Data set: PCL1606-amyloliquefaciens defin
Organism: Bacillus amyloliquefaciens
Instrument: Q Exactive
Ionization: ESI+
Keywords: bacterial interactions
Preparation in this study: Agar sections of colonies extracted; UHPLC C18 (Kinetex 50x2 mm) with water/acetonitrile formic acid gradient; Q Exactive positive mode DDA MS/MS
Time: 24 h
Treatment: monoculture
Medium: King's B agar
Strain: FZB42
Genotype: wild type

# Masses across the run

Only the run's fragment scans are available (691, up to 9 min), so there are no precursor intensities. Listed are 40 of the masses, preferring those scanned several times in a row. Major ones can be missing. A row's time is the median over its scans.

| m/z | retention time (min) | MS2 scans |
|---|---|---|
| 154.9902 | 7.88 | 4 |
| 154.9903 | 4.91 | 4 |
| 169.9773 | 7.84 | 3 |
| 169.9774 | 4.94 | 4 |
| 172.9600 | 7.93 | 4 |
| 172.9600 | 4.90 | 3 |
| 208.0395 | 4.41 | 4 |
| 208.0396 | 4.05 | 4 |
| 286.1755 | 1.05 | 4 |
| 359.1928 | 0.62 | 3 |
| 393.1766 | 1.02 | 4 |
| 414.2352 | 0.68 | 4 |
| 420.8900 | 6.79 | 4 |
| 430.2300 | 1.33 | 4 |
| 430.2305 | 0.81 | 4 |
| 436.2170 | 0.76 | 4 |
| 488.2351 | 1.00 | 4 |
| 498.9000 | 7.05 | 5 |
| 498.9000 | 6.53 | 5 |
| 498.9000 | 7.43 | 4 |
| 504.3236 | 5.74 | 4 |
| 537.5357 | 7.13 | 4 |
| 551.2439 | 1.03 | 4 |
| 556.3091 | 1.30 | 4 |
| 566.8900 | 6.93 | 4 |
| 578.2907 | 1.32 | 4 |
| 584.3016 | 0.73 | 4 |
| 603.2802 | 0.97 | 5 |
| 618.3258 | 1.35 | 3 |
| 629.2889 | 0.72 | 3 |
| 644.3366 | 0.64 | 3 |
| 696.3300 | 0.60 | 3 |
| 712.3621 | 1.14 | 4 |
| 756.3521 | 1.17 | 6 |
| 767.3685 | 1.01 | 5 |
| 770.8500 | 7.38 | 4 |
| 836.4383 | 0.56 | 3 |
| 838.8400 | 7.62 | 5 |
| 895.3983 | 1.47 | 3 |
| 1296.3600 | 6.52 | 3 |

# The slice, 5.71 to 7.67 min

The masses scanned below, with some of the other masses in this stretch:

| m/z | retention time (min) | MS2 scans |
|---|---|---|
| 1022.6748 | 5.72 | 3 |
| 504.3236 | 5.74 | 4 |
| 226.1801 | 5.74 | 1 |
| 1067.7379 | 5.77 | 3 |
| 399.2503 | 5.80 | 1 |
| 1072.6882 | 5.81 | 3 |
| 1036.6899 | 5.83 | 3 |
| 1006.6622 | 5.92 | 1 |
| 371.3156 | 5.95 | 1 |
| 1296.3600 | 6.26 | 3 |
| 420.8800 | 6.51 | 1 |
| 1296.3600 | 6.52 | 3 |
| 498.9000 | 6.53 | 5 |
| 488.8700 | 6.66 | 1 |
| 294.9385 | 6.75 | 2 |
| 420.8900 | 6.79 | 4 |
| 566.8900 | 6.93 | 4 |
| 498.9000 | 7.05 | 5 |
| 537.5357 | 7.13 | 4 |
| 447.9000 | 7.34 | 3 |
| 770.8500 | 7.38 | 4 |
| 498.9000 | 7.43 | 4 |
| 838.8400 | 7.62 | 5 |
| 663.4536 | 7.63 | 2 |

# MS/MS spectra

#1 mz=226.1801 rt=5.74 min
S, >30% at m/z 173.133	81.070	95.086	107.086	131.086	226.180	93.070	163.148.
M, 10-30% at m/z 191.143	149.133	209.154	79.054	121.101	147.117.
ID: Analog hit: Brassylic acid | O=C(O)CCCCCCCCCCCC(=O)O | [M+H-H2O]+ | delta -0.9840 | +HN -O. Ion formula C13H24NO2+. Suggests O replaced by NH (such as acid to amide). The scaffold is a hypothesis.
Peak formulas, by exact mass:
m/z 79.054 C6H7+
m/z 81.070 C6H9+
m/z 93.070 C7H9+
m/z 95.086 C7H11+
m/z 107.086 C8H11+
m/z 121.101 C9H13+
m/z 131.086 C10H11+
m/z 147.117 C11H15+
m/z 149.133 C11H17+ (C2H7NO2 lost)
m/z 163.148 C12H19+ (CH5NO2 lost)
m/z 173.133 C13H17+ (2 H2O + NH3 lost)
m/z 191.143 C13H19O+ (H2O + NH3 lost)
m/z 209.154 C13H21O2+ (NH3 lost)
m/z 226.180 precursor

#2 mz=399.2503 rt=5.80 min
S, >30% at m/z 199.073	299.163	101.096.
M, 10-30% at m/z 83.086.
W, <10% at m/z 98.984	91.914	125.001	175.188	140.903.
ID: C18H39O7P, [M+H]+: Tri(butoxyethyl)phosphate or an isomer (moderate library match). O(CCCC)CCOP(=O)(OCCOCCCC)OCCOCCCC. Compound class: Organic phosphoric acids and derivatives.
Peak formulas, by exact mass:
m/z 83.086 C6H11+
m/z 98.984 H4O4P+
m/z 101.096 C6H13O+
m/z 125.001 C2H6O4P+
m/z 199.073 C6H16O5P+
m/z 299.163 C12H28O6P+

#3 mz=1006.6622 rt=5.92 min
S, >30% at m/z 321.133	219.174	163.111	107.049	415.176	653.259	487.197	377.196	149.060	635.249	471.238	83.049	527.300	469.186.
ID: Best ion formula, uncertain: C59H92NO12+. (p = 0.58).
Peak formulas, by exact mass:
m/z 83.049 C5H7O+
m/z 107.049 C7H7O+
m/z 149.060 C9H9O2+
m/z 163.111 C11H15O+
m/z 219.174 C15H23O+
m/z 321.133 C17H21O6+
m/z 377.196 C21H29O6+
m/z 415.176 C23H27O7+
m/z 469.186 C26H29O8+
m/z 471.238 C27H35O7+
m/z 487.197 C26H31O9+
m/z 653.259 C35H41O12+
Chance of each structure for C59H88O12 [M+NH4]+:
CC(C)(C)c1cc(CCC(=O)OCC(COC(=O)CCO)(COC(=O)CCc2cc(C(C)(C)C)c(O)c(C(C)(C)C)c2)COC(=O)CCc2cc(C(C)(C)C)c(O)c(C(C)(C)C)c2)cc(C(C)(C)C)c1O (in silico) (0.10)
something else (0.90)

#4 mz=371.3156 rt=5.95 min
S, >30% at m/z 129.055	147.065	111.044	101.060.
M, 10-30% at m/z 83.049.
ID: Di(2-ethylhexyl) adipate, C22H42O4, [M+H]+, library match (level 2). SMILES CCCCC(CC)COC(=O)CCCCC(=O)OCC(CC)CCCC. Class: Fatty Acyls.
Peak formulas, by exact mass:
m/z 83.049 C5H7O+
m/z 101.060 C5H9O2+
m/z 111.044 C6H7O2+
m/z 129.055 C6H9O3+
m/z 147.065 C6H11O4+

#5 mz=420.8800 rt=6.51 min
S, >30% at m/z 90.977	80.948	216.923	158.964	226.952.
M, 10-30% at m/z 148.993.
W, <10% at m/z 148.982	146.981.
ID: Likely inorganic or metal-containing ion. (p = 0.80)

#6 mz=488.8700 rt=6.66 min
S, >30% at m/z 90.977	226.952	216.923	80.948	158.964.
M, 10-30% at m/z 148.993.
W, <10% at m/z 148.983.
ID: Likely inorganic or metal-containing ion. (p = 0.80)

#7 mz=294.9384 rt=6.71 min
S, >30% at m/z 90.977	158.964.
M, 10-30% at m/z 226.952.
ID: Likely salt cluster ion. (p = 0.80)

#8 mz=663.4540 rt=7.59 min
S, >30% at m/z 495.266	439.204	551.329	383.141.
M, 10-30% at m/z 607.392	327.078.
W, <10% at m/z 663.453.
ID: C42H63O4P, seen as [M+H]+. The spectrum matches Tris(2,4-di-tert-butylphenyl)phosphate, CC(C)(C)c1ccc(OP(=O)(Oc2ccc(C(C)(C)C)cc2C(C)(C)C)Oc2ccc(C(C)(C)C)cc2C(C)(C)C)c(C(C)(C)C)c1 (MSI level 2). Class: Organic acids and derivatives / Organic phosphoric acids and derivatives.
Peak formulas, by exact mass:
m/z 383.141 C22H24O4P+
m/z 439.204 C26H32O4P+
m/z 495.266 C30H40O4P+
m/z 551.329 C34H48O4P+
m/z 607.392 C38H56O4P+ (C4H8 lost)
m/z 663.453 precursor

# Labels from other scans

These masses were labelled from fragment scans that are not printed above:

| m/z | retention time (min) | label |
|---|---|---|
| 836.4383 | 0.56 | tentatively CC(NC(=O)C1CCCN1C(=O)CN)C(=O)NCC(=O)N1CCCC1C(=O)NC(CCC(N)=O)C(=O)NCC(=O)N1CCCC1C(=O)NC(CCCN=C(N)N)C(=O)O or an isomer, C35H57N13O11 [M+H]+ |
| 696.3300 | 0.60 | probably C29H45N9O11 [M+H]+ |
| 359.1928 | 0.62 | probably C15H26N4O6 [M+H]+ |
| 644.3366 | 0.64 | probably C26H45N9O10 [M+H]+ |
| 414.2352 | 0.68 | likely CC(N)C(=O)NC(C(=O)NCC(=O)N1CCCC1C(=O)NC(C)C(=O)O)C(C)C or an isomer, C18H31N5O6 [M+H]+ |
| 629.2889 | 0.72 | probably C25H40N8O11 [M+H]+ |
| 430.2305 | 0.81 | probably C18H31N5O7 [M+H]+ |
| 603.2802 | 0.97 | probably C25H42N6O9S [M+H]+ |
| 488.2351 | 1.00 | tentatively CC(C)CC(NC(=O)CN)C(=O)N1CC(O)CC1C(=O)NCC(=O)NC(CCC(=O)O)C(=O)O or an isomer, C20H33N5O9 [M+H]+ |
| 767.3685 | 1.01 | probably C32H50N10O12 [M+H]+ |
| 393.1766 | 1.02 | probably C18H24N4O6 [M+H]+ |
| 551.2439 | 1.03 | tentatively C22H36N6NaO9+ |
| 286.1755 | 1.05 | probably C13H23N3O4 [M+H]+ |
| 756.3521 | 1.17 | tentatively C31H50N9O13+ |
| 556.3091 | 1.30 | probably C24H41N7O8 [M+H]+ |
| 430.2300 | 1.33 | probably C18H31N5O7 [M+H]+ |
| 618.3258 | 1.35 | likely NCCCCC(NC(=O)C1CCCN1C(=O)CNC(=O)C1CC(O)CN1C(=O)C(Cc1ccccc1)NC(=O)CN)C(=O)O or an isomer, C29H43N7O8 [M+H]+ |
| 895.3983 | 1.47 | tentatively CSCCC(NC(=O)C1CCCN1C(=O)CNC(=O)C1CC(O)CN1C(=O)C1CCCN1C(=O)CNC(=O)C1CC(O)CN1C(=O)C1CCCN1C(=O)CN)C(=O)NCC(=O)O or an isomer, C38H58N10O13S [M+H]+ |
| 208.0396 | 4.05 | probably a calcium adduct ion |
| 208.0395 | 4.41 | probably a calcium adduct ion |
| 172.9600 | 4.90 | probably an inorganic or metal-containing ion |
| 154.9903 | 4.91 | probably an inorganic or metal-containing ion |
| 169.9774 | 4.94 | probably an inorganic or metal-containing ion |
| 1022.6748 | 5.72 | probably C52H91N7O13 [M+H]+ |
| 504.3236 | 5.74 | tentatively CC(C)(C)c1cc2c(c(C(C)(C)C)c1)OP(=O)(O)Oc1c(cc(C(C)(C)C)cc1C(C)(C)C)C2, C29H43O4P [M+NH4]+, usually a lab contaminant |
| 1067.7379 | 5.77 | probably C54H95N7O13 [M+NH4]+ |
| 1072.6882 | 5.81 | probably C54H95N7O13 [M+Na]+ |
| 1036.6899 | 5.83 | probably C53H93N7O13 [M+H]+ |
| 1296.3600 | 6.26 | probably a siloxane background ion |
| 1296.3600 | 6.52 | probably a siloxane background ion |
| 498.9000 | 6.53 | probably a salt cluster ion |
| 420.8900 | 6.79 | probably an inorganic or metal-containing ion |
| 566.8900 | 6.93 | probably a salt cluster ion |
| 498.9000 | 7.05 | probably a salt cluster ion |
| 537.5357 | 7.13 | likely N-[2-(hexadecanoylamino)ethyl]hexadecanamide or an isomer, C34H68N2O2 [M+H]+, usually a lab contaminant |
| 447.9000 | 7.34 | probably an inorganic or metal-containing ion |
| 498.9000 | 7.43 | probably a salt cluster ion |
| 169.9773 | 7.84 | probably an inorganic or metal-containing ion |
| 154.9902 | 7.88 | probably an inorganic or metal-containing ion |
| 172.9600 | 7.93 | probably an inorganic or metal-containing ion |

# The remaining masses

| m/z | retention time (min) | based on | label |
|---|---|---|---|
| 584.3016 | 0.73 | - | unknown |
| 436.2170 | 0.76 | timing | probably [M+Na]+ of the molecule that gives 414.2352 (C18H31N5O6) |
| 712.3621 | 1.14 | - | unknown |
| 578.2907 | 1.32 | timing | probably [M+Na]+ of the molecule that gives 556.3091 (C24H41N7O8) |
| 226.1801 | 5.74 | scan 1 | C13H24NO2+ |
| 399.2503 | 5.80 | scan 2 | tentatively Tri(butoxyethyl)phosphate or an isomer, C18H39O7P [M+H]+, usually a lab contaminant |
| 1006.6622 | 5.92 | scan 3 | tentatively C59H92NO12+ |
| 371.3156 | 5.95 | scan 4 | putatively Di(2-ethylhexyl) adipate, C22H42O4 [M+H]+, usually a lab contaminant |
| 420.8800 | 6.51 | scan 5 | probably an inorganic or metal-containing ion |
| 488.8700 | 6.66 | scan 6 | probably an inorganic or metal-containing ion |
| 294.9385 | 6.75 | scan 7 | probably a salt cluster ion |
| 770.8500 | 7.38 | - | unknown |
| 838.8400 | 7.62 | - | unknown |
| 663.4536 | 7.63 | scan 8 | putatively Tris(2,4-di-tert-butylphenyl)phosphate, C42H63O4P [M+H]+, usually a lab contaminant |

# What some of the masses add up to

- At 0.68 min, 2 masses probably come from one molecule, likely CC(N)C(=O)NC(C(=O)NCC(=O)N1CCCC1C(=O)NC(C)C(=O)O)C(C)C or an isomer (C18H31N5O6): 414.2352 [M+H]+ and 436.2170 [M+Na]+.
- At 1.30 min, 2 masses probably come from one molecule, C24H41N7O8: 556.3091 [M+H]+ and 578.2907 [M+Na]+.